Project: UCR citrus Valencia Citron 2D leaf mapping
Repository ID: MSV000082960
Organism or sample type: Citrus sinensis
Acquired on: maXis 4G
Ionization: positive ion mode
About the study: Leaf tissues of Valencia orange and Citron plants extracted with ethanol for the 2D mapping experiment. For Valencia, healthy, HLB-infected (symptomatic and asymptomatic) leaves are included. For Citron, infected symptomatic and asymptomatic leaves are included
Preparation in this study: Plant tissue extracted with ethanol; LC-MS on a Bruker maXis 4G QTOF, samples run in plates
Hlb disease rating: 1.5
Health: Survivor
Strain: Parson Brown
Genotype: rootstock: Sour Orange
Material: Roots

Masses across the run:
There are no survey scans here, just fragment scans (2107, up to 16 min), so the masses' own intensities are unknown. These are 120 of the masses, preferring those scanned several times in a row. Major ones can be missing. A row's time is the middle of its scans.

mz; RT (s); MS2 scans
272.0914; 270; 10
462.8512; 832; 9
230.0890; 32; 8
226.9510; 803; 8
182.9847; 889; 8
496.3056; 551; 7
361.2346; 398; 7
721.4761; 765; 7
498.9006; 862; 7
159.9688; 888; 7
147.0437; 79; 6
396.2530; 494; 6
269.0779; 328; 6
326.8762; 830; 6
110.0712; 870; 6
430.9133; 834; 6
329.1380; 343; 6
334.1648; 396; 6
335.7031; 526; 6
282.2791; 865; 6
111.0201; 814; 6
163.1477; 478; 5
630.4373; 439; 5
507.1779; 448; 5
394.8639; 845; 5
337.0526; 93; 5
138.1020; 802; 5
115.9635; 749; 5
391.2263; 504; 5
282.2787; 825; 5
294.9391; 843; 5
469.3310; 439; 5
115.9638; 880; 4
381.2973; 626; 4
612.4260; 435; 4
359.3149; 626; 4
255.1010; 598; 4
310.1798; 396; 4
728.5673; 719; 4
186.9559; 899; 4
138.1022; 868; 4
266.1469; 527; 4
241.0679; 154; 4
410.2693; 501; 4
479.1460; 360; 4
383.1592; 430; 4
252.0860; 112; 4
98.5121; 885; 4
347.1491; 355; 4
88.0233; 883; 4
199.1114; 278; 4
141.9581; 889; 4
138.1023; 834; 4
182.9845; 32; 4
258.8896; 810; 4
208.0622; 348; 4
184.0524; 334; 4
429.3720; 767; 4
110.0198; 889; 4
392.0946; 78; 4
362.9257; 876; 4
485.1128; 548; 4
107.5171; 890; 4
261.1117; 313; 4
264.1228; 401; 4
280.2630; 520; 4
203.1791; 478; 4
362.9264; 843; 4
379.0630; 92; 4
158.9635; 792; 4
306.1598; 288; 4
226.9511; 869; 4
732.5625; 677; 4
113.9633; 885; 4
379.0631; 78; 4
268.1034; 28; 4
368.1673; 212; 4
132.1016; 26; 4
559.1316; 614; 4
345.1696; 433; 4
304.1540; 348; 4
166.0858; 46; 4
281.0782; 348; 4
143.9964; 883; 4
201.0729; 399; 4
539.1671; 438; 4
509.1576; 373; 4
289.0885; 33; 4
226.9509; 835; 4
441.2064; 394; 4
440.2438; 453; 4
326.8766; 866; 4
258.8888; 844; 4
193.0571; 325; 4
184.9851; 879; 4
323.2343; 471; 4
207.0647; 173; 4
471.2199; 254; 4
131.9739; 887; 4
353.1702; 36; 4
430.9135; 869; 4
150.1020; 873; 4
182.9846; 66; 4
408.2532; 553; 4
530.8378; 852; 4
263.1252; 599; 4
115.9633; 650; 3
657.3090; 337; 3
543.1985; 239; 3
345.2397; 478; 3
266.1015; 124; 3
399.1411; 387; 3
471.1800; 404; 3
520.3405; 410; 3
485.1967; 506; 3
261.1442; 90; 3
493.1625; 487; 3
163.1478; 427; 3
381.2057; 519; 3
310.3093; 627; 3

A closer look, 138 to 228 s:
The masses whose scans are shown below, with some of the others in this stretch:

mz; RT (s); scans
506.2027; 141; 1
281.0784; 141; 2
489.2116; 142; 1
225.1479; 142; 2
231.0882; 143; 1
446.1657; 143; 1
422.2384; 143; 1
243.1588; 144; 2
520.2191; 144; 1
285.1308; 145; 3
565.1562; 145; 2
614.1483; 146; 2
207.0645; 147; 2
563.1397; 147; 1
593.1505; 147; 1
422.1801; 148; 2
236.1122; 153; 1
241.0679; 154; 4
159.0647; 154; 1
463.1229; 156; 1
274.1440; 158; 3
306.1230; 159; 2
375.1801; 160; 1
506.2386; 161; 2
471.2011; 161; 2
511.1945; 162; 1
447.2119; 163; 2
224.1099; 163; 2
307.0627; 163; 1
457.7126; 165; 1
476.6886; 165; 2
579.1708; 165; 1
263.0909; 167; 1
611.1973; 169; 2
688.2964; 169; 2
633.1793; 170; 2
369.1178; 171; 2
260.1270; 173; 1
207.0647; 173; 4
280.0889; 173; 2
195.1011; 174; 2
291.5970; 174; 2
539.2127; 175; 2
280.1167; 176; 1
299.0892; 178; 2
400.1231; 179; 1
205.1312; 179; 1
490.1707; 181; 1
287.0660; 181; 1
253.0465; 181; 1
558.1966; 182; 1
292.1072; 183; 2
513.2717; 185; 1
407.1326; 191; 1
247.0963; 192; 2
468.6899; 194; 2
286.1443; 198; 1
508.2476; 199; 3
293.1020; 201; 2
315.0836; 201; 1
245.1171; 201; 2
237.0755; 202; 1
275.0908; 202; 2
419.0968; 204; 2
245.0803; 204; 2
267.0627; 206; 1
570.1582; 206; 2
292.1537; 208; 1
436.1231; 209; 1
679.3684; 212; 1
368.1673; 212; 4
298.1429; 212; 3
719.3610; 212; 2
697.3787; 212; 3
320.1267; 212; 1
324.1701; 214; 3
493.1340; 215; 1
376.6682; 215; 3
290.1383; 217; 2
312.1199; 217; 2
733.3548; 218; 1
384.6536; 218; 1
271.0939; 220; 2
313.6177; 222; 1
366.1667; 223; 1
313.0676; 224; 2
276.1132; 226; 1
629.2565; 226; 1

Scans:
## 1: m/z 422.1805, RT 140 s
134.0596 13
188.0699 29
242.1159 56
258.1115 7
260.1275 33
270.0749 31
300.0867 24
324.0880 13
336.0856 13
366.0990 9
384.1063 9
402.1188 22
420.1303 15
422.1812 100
C21H28NO8+; most likely C21H27NO8 as [M+H]+. No structure assigned. This scan alone may not settle the call.
Annotated peaks: 422.1812: precursor | 324.0880: C18H14NO5+ | 260.1275: C15H18NO3+ | 258.1115: C15H16NO3+ | 242.1159: C15H16NO2+ | 188.0699: C11H10NO2+ | 134.0596: C8H8NO+

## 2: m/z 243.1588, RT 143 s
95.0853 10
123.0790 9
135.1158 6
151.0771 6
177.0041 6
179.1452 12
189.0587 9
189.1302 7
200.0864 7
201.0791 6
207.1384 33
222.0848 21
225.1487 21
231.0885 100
Ion formula probably C13H23O4+. This ion alone may not settle the call. Some main peaks are unassigned, so the spectrum may be mixed.

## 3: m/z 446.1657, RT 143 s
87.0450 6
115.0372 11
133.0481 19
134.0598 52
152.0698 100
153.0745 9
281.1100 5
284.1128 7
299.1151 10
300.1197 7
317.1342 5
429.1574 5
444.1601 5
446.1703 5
C19H28NO11+; most likely C19H27NO11 as [M+H]+. No structure assigned.
Possible structures for C19H27NO11 [M+H]+ (probability): Lucuminamide, NC(=O)C(OC1OC(COC2OCC(O)C(O)C2O)C(O)C(O)C1O)c1ccccc1 (0.07) | CNc1ccccc1C(=O)OC1OC(COC2OCC(O)C(O)C2O)C(O)C(O)C1O (in silico) (0.05) | CNc1ccccc1C(=O)OC1OC(COC2OCC(O)(CO)C2O)C(O)C(O)C1O (in silico) (0.03) | none of these (0.85)
Annotated peaks: 446.1703: precursor | 284.1128: C13H18NO6+ | 152.0698: C8H10NO2+ | 134.0598: C8H8NO+ | 133.0481: C5H9O4+ | 87.0450: C4H7O2+

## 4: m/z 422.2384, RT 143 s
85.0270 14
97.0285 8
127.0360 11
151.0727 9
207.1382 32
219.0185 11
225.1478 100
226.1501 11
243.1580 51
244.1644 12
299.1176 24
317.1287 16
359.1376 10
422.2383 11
C19H36NO9+; most likely C19H32O9 as [M+NH4]+. No structure assigned.
Annotated peaks: 422.2383: precursor | 243.1580: C13H23O4+ | 225.1478: C13H21O3+ | 207.1382: C13H19O2+ | 97.0285: C5H5O2+ | 85.0270: C4H5O2+

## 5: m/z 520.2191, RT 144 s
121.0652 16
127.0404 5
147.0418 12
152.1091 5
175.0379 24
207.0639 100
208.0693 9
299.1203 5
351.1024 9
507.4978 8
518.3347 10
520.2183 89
Ion formula C26H34NO10+; adduct and structure open. Likely class: Cinnamic acids and derivatives. This scan alone may not settle the call.
Annotated peaks: 520.2183: precursor | 207.0639: C11H11O4+ | 175.0379: C10H7O3+ | 121.0652: C8H9O+

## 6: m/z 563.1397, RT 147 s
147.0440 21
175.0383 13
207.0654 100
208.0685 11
Ion formula C26H27O14+; adduct and structure open.
Annotated peaks: 207.0654: C11H11O4+ | 175.0383: C10H7O3+ | 147.0440: C9H7O2+

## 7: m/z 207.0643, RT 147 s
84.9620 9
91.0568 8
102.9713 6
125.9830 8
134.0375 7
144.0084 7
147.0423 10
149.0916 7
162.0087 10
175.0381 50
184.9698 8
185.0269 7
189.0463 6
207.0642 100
Ion formula probably C11H11O4+. May be an in-source fragment.

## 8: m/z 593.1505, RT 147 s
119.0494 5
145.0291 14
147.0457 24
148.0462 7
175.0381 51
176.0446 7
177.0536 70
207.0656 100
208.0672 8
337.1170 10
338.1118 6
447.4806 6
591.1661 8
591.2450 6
C27H29O15+; most likely C27H28O15 as [M+H]+. No structure assigned.
Annotated peaks: 207.0656: C11H11O4+ | 177.0536: C10H9O3+ | 175.0381: C10H7O3+ | 145.0291: C9H5O2+ | 119.0494: C8H7O+

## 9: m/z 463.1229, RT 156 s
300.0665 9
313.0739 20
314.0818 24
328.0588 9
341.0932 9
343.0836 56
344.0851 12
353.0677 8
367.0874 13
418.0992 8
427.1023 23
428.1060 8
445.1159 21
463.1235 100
Ion formula C22H23O11+; adduct and structure open.
Annotated peaks: 463.1235: precursor | 445.1159: C22H21O10+ | 427.1023: C22H19O9+ | 353.0677: C19H13O7+ | 343.0836: C18H15O7+ | 313.0739: C10H17O11+

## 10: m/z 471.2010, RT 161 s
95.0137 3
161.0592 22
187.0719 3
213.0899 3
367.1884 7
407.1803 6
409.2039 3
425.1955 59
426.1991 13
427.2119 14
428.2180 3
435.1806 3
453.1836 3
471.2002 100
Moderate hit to Limonin, c1cc(C2OC(=O)C3OC34C2(C)CCC2C35COC(=O)CC3OC(C)(C)C5CC(=O)C24C)co1; C26H30O8 as [M+H]+. The formula is firmer than the structure.
Annotated peaks: 471.2002: precursor | 435.1806: C26H27O6+ | 427.2119: C25H31O6+ | 425.1955: C25H29O6+ | 409.2039: C25H29O5+ | 367.1884: C23H27O4+ | 213.0899: C14H13O2+ | 161.0592: C10H9O2+ | 95.0137: C5H3O2+

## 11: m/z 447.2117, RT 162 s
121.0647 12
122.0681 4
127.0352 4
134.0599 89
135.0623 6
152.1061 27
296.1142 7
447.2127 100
C23H31N2O7+; most likely C23H30N2O7 as [M+H]+. No structure assigned.
Possible structures for C23H30N2O7 [M+H]+ (probability): CNCCc1ccc(OC2OC(COC(=O)c3ccccc3NC)C(O)C(O)C2O)cc1 (in silico) (0.18) | none of these (0.82)
Annotated peaks: 447.2127: precursor | 296.1142: C14H18NO6+ | 152.1061: C9H14NO+ | 134.0599: C8H8NO+ | 121.0647: C8H9O+

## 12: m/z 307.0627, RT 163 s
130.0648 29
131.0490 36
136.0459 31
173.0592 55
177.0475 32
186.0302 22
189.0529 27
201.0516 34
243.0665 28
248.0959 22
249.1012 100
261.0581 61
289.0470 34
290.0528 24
Ion formula C15H15O5S+; adduct and structure open. This scan alone may not settle the call. Some main peaks are unassigned, so the spectrum may be mixed.

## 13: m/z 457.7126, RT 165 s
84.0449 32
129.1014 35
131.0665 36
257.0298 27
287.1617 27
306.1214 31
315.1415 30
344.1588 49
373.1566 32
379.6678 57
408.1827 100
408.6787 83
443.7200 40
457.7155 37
Neutral losses: C6H6 to 379.6678. Small ions: 84.0449 C4H6NO+. Commonly read as 84.0449 (glutamate or glutamine fragment), though other structures fit.

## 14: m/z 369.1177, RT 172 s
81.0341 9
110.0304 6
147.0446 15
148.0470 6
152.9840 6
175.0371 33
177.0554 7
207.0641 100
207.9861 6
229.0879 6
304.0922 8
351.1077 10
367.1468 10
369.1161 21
C17H21O9+; most likely C17H20O9 as [M+H]+. No structure assigned.
Annotated peaks: 369.1161: precursor | 351.1077: C17H19O8+ | 207.0641: C11H11O4+ | 177.0554: C10H9O3+ | 147.0446: C9H7O2+ | 81.0341: C5H5O+

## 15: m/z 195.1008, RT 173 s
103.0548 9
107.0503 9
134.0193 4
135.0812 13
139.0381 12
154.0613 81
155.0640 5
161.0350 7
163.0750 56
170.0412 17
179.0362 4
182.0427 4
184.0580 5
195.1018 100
C11H14O3, [M+H]+: 4-Allyl-2,6-dimethoxyphenol or an isomer (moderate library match). C=CCc1cc(OC)c(O)c(OC)c1.
Annotated peaks: 195.1018: precursor | 163.0750: C10H11O2+ | 139.0381: C7H7O3+ | 135.0812: C9H11O+ | 107.0503: C7H7O+ | 103.0548: C8H7+

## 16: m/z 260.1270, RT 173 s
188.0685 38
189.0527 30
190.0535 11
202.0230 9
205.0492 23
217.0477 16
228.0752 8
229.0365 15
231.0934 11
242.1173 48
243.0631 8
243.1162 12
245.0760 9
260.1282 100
Ion formula probably C15H18NO3+.

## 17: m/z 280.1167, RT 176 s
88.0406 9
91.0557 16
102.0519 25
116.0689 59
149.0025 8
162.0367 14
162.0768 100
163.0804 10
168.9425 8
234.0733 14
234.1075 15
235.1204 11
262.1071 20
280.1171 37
Neutral losses: H2O to 262.1071, C2H6O to 234.0733. Small ions: 88.0406 C3H6NO2+.

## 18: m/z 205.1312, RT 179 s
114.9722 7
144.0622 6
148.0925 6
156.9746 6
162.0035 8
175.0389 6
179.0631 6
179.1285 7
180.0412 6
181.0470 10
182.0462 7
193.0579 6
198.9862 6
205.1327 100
Ion formula probably C10H18N2NaO+. This scan alone may not settle the call.

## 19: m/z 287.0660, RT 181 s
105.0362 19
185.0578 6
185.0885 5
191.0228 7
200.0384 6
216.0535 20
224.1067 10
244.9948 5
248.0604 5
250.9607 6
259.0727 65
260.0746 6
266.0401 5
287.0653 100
Neutral losses: CO to 259.0727.

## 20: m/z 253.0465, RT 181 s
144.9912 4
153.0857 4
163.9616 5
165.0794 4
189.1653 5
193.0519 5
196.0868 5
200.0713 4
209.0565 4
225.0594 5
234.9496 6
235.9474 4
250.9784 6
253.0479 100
Ion formula C13H10NaO4+; adduct and structure open. This ion alone may not settle the call.

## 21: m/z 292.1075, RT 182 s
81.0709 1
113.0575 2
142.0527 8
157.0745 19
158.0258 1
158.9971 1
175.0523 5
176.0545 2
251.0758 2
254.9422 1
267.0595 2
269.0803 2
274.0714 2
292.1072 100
Small ions: 81.0709 C6H9+.

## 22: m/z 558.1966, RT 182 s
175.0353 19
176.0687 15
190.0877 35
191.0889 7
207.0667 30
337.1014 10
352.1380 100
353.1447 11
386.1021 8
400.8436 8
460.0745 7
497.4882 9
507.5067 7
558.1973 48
Ion formula probably C28H32NO11+. This scan alone may not settle the call.
Annotated peaks: 558.1973: precursor | 353.1447: C14H25O10+ | 352.1380: C17H22NO7+ | 207.0667: C11H11O4+ | 190.0877: C11H12NO2+

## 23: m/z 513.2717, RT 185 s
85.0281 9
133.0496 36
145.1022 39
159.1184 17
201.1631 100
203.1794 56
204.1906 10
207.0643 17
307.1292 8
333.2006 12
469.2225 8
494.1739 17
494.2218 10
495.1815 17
Ion formula probably C26H41O10+.
Annotated peaks: 207.0643: C11H11O4+ | 203.1794: C15H23+ | 201.1631: C15H21+ | 145.1022: C11H13+ | 133.0496: C5H9O4+ | 85.0281: C4H5O2+

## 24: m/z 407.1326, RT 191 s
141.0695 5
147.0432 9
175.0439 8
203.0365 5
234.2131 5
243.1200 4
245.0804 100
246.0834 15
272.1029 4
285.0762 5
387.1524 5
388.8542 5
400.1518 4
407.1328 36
C20H23O9+; most likely C20H22O9 as [M+H]+. No structure assigned.
Annotated peaks: 407.1328: precursor | 285.0762: C16H13O5+ | 245.0804: C14H13O4+ | 147.0432: C9H7O2+ | 141.0695: C11H9+

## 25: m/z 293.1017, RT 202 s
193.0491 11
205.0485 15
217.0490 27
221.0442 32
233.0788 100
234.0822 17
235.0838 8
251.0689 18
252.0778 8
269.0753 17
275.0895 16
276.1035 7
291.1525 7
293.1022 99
C15H17O6+; most likely C15H16O6 as [M+H]+. No structure assigned.
Possible structures for C15H16O6 [M+H]+ (probability): Grandmarin, COc1cc2c(c3oc(=O)ccc13)C(O)C(O)C(C)(C)O2 (0.32) | none of these (0.68)
Annotated peaks: 293.1022: precursor | 275.0895: C15H15O5+ | 233.0788: C13H13O4+ | 221.0442: C11H9O5+ | 217.0490: C12H9O4+ | 205.0485: C11H9O4+ | 193.0491: C10H9O4+

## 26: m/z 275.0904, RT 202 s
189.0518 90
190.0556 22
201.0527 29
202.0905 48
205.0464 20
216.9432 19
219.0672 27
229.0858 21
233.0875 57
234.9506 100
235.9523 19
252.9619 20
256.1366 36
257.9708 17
Ion formula probably C15H15O5+. This scan alone may not settle the call. Some main peaks are unassigned, so the spectrum may be mixed.

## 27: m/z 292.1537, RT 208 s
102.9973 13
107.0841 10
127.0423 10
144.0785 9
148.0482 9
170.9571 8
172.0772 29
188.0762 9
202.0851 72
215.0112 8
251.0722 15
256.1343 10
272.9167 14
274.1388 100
Ion formula probably C16H22NO4+. Some main peaks are unassigned, so the spectrum may be mixed.

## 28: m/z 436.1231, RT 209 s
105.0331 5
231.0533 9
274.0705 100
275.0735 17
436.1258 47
C20H22NO10+; most likely C20H21NO10 as [M+H]+. No structure assigned.
Annotated peaks: 436.1258: precursor | 274.0705: C14H12NO5+ | 105.0331: C7H5O+

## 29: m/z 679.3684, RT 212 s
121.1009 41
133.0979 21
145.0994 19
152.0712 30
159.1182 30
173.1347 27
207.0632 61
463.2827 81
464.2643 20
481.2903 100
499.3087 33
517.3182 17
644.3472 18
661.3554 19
Ion formula probably C36H55O12+.
Possible structures for C36H54O12 [M+H]+ (probability): Bryoamaride, CC(C)(O)CCC(=O)C(C)(O)C1C(O)CC2(C)C3CC=C4C(C=C(OC5OC(CO)C(O)C(O)C5O)C(=O)C4(C)C)C3(C)C(=O)CC12C (0.14) | none of these (0.86)
Annotated peaks: 661.3554: C36H53O11+ | 517.3182: C30H45O7+ | 481.2903: C30H41O5+ | 207.0632: C11H11O4+ | 121.1009: C9H13+

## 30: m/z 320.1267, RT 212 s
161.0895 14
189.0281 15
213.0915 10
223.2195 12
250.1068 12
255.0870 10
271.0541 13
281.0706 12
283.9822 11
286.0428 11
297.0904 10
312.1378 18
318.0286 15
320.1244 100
Ion formula probably C18H19NNaO3+. This ion alone may not settle the call. Some main peaks are unassigned, so the spectrum may be mixed.

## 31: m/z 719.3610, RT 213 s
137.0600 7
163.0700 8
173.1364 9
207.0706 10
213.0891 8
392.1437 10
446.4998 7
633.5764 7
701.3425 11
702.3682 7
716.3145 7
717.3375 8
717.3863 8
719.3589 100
Ion formula probably C36H56NaO13+.

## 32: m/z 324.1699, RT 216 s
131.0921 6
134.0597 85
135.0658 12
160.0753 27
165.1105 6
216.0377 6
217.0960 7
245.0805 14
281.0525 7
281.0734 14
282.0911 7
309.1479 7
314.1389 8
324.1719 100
Ion formula probably C19H22N3O2+.
Annotated peaks: 324.1719: precursor | 217.0960: C12H13N2O2+ | 160.0753: C10H10NO+ | 134.0597: C8H8NO+

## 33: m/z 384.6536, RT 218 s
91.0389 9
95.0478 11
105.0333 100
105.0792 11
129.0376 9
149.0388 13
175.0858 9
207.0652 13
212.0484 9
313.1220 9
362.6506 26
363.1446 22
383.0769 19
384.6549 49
Small ions: 91.0389 C3H7O3+.

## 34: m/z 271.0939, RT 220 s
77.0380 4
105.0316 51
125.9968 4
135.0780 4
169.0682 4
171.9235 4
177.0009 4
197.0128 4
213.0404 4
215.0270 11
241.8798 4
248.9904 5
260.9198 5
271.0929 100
Ion formula probably C14H16NaO4+.
Annotated peaks: 271.0929: precursor | 135.0780: C7H12NaO+ | 105.0316: C5H6NaO+ | 77.0380: C6H5+

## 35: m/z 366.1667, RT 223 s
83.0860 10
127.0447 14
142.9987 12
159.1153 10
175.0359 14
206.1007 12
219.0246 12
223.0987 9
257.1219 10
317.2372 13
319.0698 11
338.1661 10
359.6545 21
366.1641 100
Ion formula probably C20H25NNaO4+. This ion alone may not settle the call.

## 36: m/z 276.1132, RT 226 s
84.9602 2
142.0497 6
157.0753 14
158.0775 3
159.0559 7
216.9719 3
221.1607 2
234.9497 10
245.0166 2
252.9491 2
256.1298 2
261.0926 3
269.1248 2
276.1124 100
Ion formula probably C17H14N3O+.

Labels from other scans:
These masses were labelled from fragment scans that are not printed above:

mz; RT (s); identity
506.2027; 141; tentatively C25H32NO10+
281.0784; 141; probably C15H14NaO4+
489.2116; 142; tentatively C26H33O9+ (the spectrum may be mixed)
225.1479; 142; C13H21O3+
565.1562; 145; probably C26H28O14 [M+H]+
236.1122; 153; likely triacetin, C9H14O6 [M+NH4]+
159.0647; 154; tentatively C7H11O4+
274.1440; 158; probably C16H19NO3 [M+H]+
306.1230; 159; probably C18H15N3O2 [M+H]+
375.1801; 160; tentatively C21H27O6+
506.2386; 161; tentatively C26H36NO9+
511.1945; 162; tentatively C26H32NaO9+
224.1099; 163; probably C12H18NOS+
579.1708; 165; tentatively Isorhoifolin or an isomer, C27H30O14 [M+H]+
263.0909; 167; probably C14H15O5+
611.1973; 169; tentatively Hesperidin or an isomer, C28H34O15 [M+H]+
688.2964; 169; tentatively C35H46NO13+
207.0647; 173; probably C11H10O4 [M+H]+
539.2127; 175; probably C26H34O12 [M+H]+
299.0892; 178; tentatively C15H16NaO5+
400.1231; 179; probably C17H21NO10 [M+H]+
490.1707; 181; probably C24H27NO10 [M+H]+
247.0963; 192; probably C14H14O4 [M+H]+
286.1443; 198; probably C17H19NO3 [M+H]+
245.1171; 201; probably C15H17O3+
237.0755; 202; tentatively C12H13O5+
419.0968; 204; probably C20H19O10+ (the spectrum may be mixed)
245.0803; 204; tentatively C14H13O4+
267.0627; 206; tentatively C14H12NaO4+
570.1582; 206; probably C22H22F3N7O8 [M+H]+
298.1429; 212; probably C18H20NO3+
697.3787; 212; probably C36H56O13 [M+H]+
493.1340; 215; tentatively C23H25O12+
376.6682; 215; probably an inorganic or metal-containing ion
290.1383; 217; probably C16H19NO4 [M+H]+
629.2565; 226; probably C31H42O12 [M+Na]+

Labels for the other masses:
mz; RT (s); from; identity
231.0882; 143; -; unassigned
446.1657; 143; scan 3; probably C19H27NO11 [M+H]+
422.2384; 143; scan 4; probably C19H32O9 [M+NH4]+
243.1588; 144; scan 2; tentatively C13H23O4+ (the spectrum may be mixed)
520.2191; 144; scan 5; probably C26H34NO10+
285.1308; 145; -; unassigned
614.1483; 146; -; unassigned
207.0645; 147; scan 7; tentatively C11H11O4+
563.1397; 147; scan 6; C26H27O14+
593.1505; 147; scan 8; probably C27H28O15 [M+H]+
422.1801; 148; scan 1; probably C21H27NO8 [M+H]+
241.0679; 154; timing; probably [M+Na]+ of the molecule that gives 236.1122 (likely triacetin)
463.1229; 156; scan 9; C22H23O11+
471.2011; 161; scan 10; tentatively Limonin or an isomer, C26H30O8 [M+H]+
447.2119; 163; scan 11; probably C23H30N2O7 [M+H]+
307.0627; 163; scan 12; probably C15H15O5S+ (the spectrum may be mixed)
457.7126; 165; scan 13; unassigned
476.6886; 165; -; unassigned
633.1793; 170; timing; probably [M+Na]+ of the molecule that gives 611.1973 (tentatively Hesperidin or an isomer)
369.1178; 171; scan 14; probably C17H20O9 [M+H]+
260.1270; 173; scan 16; tentatively C15H18NO3+
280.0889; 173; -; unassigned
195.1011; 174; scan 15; tentatively 4-Allyl-2,6-dimethoxyphenol or an isomer, C11H14O3 [M+H]+
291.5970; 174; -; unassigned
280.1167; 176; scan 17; unassigned
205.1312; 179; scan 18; tentatively C10H18N2NaO+
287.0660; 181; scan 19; unassigned
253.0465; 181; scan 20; probably C13H10NaO4+
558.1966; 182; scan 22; tentatively C28H32NO11+
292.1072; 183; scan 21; unassigned
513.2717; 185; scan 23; tentatively C26H41O10+
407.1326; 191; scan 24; probably C20H22O9 [M+H]+
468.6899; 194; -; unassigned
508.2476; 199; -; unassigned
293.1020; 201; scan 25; probably C15H16O6 [M+H]+
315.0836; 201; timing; probably [M+Na]+ of the molecule that gives 293.1020 (C15H16O6)
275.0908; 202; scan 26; tentatively C15H15O5+ (the spectrum may be mixed)
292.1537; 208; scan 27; tentatively C16H22NO4+ (the spectrum may be mixed)
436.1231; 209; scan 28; probably C20H21NO10 [M+H]+
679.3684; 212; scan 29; tentatively C36H55O12+
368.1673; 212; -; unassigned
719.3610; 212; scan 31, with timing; probably [M+Na]+ of the molecule that gives 697.3787 (C36H56O13)
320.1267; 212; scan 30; tentatively C18H19NNaO3+ (the spectrum may be mixed)
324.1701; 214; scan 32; tentatively C19H22N3O2+
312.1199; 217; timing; probably [M+Na]+ of the molecule that gives 290.1383 (C16H19NO4)
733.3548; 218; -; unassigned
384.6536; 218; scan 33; unassigned
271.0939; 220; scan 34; tentatively C14H16NaO4+
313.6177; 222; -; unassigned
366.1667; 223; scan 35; tentatively C20H25NNaO4+
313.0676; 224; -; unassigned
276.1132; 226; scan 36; tentatively C17H14N3O+

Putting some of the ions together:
- At 153 s, 2 masses probably come from one molecule, likely triacetin (C9H14O6): 236.1122 [M+NH4]+ and 241.0679 [M+Na]+.
- At 169 s, 2 masses probably come from one molecule, tentatively Hesperidin or an isomer (C28H34O15): 611.1973 [M+H]+ and 633.1793 [M+Na]+.
- At 201 s, 2 masses probably come from one molecule, C15H16O6: 293.1020 [M+H]+ and 315.0836 [M+Na]+.
- At 212 s, 2 masses probably come from one molecule, C36H56O13: 697.3787 [M+H]+ and 719.3610 [M+Na]+.
- At 217 s, 2 masses probably come from one molecule, C16H19NO4: 290.1383 [M+H]+ and 312.1199 [M+Na]+.